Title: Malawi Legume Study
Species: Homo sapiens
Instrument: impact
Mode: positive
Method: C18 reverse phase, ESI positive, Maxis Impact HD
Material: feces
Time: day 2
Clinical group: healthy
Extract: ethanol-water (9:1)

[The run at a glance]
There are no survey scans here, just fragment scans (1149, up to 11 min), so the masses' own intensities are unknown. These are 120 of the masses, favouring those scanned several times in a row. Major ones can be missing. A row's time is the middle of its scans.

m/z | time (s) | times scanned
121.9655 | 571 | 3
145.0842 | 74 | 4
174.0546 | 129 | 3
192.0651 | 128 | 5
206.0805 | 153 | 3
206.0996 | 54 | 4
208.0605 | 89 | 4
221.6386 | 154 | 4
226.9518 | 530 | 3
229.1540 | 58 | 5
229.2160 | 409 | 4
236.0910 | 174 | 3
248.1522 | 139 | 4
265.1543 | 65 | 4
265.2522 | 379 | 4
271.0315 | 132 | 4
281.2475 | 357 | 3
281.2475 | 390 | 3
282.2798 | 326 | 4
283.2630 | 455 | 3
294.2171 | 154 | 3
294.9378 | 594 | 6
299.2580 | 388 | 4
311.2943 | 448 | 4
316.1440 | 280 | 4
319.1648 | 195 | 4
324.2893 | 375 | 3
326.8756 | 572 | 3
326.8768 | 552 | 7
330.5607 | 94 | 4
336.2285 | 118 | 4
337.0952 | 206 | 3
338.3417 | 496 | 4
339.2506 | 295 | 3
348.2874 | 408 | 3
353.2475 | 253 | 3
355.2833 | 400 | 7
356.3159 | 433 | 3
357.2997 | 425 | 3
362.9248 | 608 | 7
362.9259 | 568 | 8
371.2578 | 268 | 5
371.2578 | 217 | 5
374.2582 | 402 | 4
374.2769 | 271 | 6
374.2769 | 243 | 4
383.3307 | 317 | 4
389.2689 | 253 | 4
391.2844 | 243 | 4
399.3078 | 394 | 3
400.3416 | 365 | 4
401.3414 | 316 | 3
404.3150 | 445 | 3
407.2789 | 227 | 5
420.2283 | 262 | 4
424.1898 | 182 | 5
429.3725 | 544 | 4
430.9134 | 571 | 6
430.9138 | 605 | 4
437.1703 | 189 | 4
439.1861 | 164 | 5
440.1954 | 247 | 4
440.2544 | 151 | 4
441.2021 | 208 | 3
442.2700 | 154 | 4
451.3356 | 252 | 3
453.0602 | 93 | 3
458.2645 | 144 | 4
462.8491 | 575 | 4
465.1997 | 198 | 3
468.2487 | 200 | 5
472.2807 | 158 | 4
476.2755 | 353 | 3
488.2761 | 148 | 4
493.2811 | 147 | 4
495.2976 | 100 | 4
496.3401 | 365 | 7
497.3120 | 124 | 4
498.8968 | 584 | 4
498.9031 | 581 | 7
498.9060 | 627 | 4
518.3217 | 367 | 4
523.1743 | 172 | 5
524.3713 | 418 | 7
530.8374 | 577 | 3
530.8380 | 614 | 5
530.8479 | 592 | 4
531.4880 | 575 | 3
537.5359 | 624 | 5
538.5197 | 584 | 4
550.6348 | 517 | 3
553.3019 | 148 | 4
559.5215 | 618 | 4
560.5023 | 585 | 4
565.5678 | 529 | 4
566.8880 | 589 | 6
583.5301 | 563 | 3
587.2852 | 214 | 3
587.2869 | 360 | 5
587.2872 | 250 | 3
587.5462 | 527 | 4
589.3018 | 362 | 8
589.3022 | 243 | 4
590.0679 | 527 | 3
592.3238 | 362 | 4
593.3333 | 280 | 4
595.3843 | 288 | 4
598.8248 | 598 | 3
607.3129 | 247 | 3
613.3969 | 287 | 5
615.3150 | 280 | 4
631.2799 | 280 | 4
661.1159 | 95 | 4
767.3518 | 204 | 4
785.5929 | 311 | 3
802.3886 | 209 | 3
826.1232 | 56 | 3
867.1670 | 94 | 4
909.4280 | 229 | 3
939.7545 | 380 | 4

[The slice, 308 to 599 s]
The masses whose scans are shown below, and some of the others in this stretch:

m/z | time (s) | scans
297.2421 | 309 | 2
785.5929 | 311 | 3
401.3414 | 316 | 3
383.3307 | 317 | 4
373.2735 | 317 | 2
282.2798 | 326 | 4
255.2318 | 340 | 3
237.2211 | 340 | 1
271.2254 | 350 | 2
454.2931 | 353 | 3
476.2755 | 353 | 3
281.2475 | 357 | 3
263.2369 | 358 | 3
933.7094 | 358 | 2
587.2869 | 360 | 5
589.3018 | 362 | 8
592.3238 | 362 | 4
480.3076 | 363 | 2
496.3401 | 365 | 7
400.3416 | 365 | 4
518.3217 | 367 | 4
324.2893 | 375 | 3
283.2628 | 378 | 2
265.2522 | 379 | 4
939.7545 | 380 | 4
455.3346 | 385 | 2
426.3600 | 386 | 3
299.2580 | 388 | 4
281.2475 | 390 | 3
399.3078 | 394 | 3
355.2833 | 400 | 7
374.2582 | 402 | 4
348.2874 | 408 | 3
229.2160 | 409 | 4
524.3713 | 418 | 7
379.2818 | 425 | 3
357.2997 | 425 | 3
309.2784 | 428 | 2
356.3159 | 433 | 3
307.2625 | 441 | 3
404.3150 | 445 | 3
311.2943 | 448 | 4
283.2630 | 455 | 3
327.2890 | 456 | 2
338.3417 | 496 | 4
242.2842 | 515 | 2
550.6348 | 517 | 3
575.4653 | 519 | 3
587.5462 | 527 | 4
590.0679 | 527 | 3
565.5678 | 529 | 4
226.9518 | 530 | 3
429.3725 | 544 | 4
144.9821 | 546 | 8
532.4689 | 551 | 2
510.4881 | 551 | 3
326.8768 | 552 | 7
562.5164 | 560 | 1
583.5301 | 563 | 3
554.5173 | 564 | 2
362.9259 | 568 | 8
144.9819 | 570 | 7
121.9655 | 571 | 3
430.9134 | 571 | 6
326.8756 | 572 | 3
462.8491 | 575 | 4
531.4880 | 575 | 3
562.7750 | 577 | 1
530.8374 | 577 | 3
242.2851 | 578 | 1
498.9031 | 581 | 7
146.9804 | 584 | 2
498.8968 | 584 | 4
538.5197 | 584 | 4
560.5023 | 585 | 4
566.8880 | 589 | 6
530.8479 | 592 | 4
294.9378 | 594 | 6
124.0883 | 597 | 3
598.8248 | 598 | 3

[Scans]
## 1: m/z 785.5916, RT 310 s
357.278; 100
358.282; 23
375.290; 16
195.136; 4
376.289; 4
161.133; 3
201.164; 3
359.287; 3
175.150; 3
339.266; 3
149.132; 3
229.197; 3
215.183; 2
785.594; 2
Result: Ion formula C48H81O8+; adduct and structure open. (p = 1.00). Likely class: Steroids and steroid derivatives.
Peaks:
785.594 C48H81O8+ (precursor)
375.290 C24H39O3+
357.278 C24H37O2+

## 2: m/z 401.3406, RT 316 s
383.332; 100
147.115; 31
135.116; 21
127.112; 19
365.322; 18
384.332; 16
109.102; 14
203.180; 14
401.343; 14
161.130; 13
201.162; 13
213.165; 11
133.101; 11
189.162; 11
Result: Ion formula C27H45O2+; adduct and structure open. (p = 1.00). Likely class: Steroids and steroid derivatives.
Structure candidates, most likely first:
7alpha,25-dihydroxycholesterol, CC(CCCC(C)(C)O)C1CCC2C3C(O)C=C4CC(O)CCC4(C)C3CCC12C as [M+H-H2O]+ 0.21
alfacalcidol, C=C1C(=CC=C2CCCC3(C)C2CCC3C(C)CCCC(C)C)CC(O)CC1O as [M+H]+ 0.13
C=CCC(O)CCC(C)C1CCC2C3CC=C4CC(O)CCC4(C)C3CCC12C as [M+H]+ 0.12
25-epoxycholesterol, CC(CCC1OC1(C)C)C1CCC2C3CC=C4CC(O)CCC4(C)C3CCC12C as [M+H]+ 0.06
3beta-hydroxy-5-cholesten-26-al, CC(C=O)CCCC(C)C1CCC2C3CC=C4CC(O)CCC4(C)C3CCC12C as [M+H]+ 0.06
none of these 0.42
Peaks:
401.343 C27H45O2+ (precursor)
383.332 C27H43O+
203.180 C15H23+
135.116 C10H15+
133.101 C10H13+
127.112 C8H15O+
109.102 C8H13+

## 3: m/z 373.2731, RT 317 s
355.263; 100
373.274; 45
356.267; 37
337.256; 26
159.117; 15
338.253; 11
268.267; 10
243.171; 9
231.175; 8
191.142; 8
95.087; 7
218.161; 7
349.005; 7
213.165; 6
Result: Ion formula C24H37O3+; adduct and structure open. (p = 1.00).
Peaks:
373.274 C24H37O3+ (precursor)
355.263 C24H35O2+
231.175 C16H23O+
191.142 C13H19O+
159.117 C12H15+

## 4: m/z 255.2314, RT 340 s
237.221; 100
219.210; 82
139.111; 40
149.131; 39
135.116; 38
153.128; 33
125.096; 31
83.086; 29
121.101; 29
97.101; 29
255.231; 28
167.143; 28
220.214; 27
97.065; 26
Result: Ion formula C16H31O2+; adduct and structure open. (p = 1.00).
Peaks:
255.231 C16H31O2+ (precursor)
237.221 C16H29O+
219.210 C16H27+
167.143 C11H19O+
153.128 C10H17O+
139.111 C9H15O+
135.116 C10H15+
125.096 C8H13O+
121.101 C9H13+
97.101 C7H13+
97.065 C6H9O+
83.086 C6H11+

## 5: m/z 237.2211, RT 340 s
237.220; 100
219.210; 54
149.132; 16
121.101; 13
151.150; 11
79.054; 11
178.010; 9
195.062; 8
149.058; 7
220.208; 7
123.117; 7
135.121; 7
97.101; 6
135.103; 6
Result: Ion formula C16H29O+; adduct and structure open. (p = 1.00).
Structure candidates for C16H28O [M+H]+, most likely first:
Isobornyl cyclohexanol, CC1C2CC(CC2C2CCCC(O)C2)C1(C)C 0.07
none of these 0.93
Peaks:
237.220 C16H29O+ (precursor)
219.210 C16H27+
149.132 C11H17+
123.117 C9H15+
121.101 C9H13+
97.101 C7H13+
79.054 C6H7+

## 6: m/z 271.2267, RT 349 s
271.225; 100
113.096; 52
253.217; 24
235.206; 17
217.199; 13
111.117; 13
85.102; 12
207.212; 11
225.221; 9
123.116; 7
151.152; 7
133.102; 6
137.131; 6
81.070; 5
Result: Likely formula C16H30O3 ([M+H]+, ion C16H31O3+). (p = 0.91).
Structure candidates for C16H30O3 [M+H]+, most likely first:
10-keto palmitic acid, CCCCCCC(=O)CCCCCCCCC(=O)O 0.27
none of these 0.73
Peaks:
271.225 C16H31O3+ (precursor)
253.217 C16H29O2+
235.206 C16H27O+
225.221 C15H29O+
133.102 C10H13+
123.116 C9H15+
113.096 C7H13O+
111.117 C8H15+
85.102 C6H13+
81.070 C6H9+

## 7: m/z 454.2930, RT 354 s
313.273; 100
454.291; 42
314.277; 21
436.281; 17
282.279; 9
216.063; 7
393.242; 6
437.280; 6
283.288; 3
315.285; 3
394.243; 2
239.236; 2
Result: LPE 16:0, C21H44NO7P, [M+H]+; lysophosphatidylethanolamine by its class-specific fragments.
Peaks:
454.291 C21H45NO7P+ (precursor)
436.281 C21H43NO6P+
313.273 C19H37O3+
282.279 C18H36NO+
216.063 C5H15NO6P+

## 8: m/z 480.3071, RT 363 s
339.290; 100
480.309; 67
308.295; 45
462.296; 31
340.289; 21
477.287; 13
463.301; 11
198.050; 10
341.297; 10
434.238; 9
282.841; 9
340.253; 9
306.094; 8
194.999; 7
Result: [M+H]+ of LPE 18:1, C23H46NO7P (rule-based lipid annotation).
Peaks:
480.309 C23H47NO7P+ (precursor)
462.296 C23H45NO6P+
339.290 C21H39O3+
308.295 C20H38NO+

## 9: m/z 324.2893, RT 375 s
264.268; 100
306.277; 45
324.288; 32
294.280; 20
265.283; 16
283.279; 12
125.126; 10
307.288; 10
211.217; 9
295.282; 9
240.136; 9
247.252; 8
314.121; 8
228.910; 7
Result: Ion formula C20H38NO2+; adduct and structure open. (p = 1.00).
Peaks:
324.288 C20H38NO2+ (precursor)
294.280 C19H36NO+
264.268 C18H34N+

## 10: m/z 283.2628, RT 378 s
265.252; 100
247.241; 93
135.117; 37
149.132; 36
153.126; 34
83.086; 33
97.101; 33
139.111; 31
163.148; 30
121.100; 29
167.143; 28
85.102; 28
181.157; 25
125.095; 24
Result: Ion formula C18H35O2+; adduct and structure open. (p = 1.00).
Peaks:
265.252 C18H33O+
247.241 C18H31+
167.143 C11H19O+
153.126 C10H17O+
149.132 C11H17+
139.111 C9H15O+
135.117 C10H15+
125.095 C8H13O+
121.100 C9H13+
97.101 C7H13+
85.102 C6H13+
83.086 C6H11+

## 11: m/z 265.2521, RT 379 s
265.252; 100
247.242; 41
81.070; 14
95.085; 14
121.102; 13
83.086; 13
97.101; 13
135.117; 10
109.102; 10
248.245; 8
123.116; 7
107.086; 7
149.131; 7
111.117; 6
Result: Ion formula C18H33O+; adduct and structure open. (p = 1.00). Likely class: Fatty Acyls.
Peaks:
265.252 C18H33O+ (precursor)
247.242 C18H31+
135.117 C10H15+
123.116 C9H15+
121.102 C9H13+
111.117 C8H15+
109.102 C8H13+
107.086 C8H11+
97.101 C7H13+
95.085 C7H11+
83.086 C6H11+
81.070 C6H9+

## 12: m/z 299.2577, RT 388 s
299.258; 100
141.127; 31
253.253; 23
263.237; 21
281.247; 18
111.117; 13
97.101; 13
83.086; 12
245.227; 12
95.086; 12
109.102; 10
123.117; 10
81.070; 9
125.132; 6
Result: Ion formula C18H35O3+; adduct and structure open. (p = 1.00).
Peaks:
299.258 C18H35O3+ (precursor)
281.247 C18H33O2+
263.237 C18H31O+
253.253 C17H33O+
245.227 C18H29+
141.127 C9H17O+
125.132 C9H17+
123.117 C9H15+
111.117 C8H15+
109.102 C8H13+
97.101 C7H13+
95.086 C7H11+
83.086 C6H11+
81.070 C6H9+

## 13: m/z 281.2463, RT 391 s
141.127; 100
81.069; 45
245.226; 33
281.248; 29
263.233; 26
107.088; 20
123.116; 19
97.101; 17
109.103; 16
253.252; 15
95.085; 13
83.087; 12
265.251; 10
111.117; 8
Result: Ion formula C18H33O2+; adduct and structure open. (p = 1.00).
Peaks:
281.248 C18H33O2+ (precursor)
253.252 C17H33O+
245.226 C18H29+
141.127 C9H17O+
123.116 C9H15+
111.117 C8H15+
97.101 C7H13+
95.085 C7H11+
81.069 C6H9+

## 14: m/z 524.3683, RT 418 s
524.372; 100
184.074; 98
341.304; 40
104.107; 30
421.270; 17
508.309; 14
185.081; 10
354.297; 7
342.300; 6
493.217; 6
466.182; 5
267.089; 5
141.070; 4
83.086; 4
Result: Level 3: LPC 18:0 | C26H54NO7P | [M+H]+. The spectrum gives chain length, not branching or attachment site.
Peaks:
524.372 C26H55NO7P+ (precursor)
421.270 C21H42O6P+
342.300 C20H40NO3+
341.304 C21H41O3+
185.081 C9H13O4+
141.070 C11H9+
104.107 C5H14NO+
83.086 C6H11+

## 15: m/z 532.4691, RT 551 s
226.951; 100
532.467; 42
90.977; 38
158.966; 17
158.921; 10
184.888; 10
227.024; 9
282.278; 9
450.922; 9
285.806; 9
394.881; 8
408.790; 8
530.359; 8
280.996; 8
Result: Ion formula C32H63NNaO3+; adduct and structure open. This ion alone may not settle the call. Some main peaks are unassigned, so the spectrum may be mixed.

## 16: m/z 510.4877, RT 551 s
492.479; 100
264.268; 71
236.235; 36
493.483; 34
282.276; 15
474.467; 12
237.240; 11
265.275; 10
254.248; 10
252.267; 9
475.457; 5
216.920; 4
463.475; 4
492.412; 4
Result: Likely formula C32H63NO3 ([M+H]+, ion C32H64NO3+). A better scan would help confirm this. (p = 0.76).
Peaks:
492.479 C32H62NO2+
474.467 C32H60NO+
264.268 C18H34N+
254.248 C16H32NO+

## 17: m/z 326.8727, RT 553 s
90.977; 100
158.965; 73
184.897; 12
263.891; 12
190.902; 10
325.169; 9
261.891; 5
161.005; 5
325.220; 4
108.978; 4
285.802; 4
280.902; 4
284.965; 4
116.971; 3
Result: Likely inorganic or metal-containing ion. (p = 0.80)

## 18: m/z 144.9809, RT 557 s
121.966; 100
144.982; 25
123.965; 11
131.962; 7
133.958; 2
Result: Likely inorganic or metal-containing ion. (p = 0.80)

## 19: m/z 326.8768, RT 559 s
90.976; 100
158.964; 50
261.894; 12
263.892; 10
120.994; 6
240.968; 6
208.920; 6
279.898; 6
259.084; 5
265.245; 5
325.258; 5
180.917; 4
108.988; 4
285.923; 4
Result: Likely inorganic or metal-containing ion. (p = 0.80)

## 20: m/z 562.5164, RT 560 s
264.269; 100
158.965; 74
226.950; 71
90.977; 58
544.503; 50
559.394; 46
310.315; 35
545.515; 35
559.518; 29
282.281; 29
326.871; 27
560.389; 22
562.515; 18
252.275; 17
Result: Lipid: Cer 18:1;O2/18:2 (C36H67NO3, [M+H]+). Double-bond positions are not determined.
Peaks:
562.515 C36H68NO3+ (precursor)
545.515 C36H67NO2+•
264.269 C18H34N+

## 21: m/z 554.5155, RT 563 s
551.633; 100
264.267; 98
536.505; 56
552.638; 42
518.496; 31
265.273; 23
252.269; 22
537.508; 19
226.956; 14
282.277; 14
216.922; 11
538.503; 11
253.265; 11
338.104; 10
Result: Ion formula C34H68NO4+; adduct and structure open. A better scan would help confirm this.

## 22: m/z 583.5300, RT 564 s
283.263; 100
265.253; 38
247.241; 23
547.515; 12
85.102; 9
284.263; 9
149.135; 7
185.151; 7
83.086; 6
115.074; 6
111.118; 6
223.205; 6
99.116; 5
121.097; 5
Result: Likely formula C36H70O5 ([M+H]+, ion C36H71O5+). (p = 0.75). Likely class: Fatty Acyls.
Peaks:
283.263 C18H35O2+
265.253 C18H33O+
223.205 C15H27O+
111.118 C8H15+
99.116 C7H15+
85.102 C6H13+
83.086 C6H11+

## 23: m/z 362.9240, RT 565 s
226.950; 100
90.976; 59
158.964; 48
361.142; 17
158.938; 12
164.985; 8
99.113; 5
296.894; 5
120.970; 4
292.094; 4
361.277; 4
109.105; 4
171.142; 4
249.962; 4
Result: Likely salt cluster ion. (p = 0.80)

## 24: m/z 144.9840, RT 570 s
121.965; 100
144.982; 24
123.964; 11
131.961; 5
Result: Likely inorganic or metal-containing ion. (p = 0.80)

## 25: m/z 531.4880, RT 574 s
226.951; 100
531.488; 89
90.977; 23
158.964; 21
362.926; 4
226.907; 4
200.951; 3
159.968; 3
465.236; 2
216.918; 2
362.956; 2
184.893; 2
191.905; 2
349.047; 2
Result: Tentative composition C32H64N2NaO2+. This ion alone may not settle the call. Some main peaks are unassigned, so the spectrum may be mixed.

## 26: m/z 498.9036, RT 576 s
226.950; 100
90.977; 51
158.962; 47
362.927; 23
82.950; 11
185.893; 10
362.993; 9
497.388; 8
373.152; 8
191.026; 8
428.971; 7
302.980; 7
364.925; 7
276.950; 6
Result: Likely salt cluster ion. (p = 0.65)

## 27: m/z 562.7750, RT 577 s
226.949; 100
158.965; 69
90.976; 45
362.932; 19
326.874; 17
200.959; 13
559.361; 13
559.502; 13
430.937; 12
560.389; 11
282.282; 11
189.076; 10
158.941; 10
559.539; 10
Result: Likely inorganic or metal-containing ion. (p = 0.65)

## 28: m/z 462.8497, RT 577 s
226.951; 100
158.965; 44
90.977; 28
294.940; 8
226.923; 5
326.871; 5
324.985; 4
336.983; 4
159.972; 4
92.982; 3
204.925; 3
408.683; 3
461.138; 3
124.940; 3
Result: Likely inorganic or metal-containing ion. (p = 0.80)

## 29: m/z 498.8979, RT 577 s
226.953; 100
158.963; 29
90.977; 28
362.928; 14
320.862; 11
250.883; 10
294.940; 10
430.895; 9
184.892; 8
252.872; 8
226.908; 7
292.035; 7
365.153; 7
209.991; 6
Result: Likely salt cluster ion. (p = 0.65)

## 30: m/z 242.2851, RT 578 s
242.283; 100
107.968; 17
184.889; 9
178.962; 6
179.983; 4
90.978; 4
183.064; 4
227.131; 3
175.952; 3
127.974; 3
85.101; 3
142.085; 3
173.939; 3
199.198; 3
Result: Ion formula C16H36N+; adduct and structure open. A better scan would help confirm this.

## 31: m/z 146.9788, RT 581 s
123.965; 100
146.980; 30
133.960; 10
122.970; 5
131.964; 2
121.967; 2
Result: Likely inorganic or metal-containing ion. (p = 0.80)

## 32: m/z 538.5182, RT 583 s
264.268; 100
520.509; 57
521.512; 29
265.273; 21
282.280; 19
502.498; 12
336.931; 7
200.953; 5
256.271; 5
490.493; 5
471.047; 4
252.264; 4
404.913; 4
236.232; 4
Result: Lipid: Cer 18:1;O2/16:0 (C34H67NO3, [M+H]+).
Peaks:
520.509 C34H66NO2+
502.498 C34H64NO+
282.280 C18H36NO+
264.268 C18H34N+

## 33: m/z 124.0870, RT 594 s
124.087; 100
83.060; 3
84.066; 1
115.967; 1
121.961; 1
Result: Ion formula C6H10N3+; adduct and structure open. (p = 0.98).
Peaks:
124.087 C6H10N3+ (precursor)
83.060 C4H7N2+

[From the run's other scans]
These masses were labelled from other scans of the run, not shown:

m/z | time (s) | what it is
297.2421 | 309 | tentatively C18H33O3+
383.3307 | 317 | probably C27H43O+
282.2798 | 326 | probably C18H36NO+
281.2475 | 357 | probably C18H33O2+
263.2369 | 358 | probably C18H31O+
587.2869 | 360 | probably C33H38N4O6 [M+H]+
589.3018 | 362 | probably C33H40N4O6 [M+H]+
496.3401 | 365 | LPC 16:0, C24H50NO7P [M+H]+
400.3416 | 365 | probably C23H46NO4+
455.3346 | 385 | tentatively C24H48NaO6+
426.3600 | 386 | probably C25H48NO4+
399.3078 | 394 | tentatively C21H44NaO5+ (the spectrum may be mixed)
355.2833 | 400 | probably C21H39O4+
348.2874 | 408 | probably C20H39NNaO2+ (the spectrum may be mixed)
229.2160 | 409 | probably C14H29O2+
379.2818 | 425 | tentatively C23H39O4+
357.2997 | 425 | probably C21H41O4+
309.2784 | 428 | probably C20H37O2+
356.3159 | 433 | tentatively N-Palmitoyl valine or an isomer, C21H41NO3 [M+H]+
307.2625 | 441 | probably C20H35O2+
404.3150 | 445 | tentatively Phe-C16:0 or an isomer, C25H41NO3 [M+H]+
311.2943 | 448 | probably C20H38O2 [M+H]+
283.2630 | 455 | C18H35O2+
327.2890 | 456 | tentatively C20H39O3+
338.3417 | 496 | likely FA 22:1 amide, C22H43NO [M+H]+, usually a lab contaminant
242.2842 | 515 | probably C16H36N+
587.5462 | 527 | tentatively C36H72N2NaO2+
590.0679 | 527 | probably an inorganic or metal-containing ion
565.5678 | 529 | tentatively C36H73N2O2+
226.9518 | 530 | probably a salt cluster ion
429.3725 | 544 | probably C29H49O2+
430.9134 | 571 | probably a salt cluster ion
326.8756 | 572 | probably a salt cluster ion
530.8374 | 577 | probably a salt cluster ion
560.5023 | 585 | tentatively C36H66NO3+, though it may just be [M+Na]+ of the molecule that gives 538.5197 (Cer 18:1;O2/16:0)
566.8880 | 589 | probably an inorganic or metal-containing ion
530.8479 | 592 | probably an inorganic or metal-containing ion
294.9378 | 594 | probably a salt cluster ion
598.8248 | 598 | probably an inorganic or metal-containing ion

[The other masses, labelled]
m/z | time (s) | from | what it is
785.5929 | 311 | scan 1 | C48H81O8+
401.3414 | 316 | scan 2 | C27H45O2+
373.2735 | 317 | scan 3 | C24H37O3+
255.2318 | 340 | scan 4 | C16H31O2+
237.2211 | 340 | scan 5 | C16H29O+
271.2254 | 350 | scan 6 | probably C16H30O3 [M+H]+
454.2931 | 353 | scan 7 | LPE 16:0, C21H44NO7P [M+H]+
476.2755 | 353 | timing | probably [M+Na]+ of the molecule that gives 454.2931 (LPE 16:0)
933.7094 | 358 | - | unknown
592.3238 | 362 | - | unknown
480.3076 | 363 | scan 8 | LPE 18:1, C23H46NO7P [M+H]+
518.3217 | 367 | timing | probably [M+Na]+ of the molecule that gives 496.3401 (LPC 16:0)
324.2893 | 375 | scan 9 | C20H38NO2+
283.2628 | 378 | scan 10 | C18H35O2+
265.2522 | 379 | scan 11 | C18H33O+
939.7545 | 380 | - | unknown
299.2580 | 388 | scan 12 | C18H35O3+
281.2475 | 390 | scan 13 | C18H33O2+
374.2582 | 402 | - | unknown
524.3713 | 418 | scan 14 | LPC 18:0, C26H54NO7P [M+H]+
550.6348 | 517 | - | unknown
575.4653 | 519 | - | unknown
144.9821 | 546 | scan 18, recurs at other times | probably an inorganic or metal-containing ion (perhaps background, or a peak's tail)
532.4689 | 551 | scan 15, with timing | probably [M+Na]+ of the molecule that gives 510.4881 (C32H63NO3)
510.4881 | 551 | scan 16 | probably C32H63NO3 [M+H]+
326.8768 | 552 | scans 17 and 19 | probably an inorganic or metal-containing ion
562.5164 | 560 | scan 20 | Cer 18:1;O2/18:2, C36H67NO3 [M+H]+
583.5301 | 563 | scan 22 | probably C36H70O5 [M+H]+
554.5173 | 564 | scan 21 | probably C34H68NO4+
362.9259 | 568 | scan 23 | probably a salt cluster ion
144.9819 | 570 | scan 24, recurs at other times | probably an inorganic or metal-containing ion (perhaps background, or a peak's tail)
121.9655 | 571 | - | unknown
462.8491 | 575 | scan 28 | probably an inorganic or metal-containing ion
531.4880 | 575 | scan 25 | tentatively C32H64N2NaO2+ (the spectrum may be mixed)
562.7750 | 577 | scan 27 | probably an inorganic or metal-containing ion
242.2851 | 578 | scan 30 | probably C16H36N+
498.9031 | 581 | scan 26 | probably a salt cluster ion
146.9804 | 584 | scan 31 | probably an inorganic or metal-containing ion
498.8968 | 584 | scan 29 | probably a salt cluster ion
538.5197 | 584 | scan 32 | Cer 18:1;O2/16:0, C34H67NO3 [M+H]+
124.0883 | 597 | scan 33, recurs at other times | C6H10N3+ (perhaps background, or a peak's tail)

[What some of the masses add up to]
- At 353 s, 2 masses probably come from one molecule, LPE 16:0 (C21H44NO7P): 454.2931 [M+H]+ and 476.2755 [M+Na]+.
- At 365 s, 2 masses probably come from one molecule, LPC 16:0 (C24H50NO7P): 496.3401 [M+H]+ and 518.3217 [M+Na]+.
- At 551 s, 2 masses probably come from one molecule, C32H63NO3: 510.4881 [M+H]+ and 532.4689 [M+Na]+.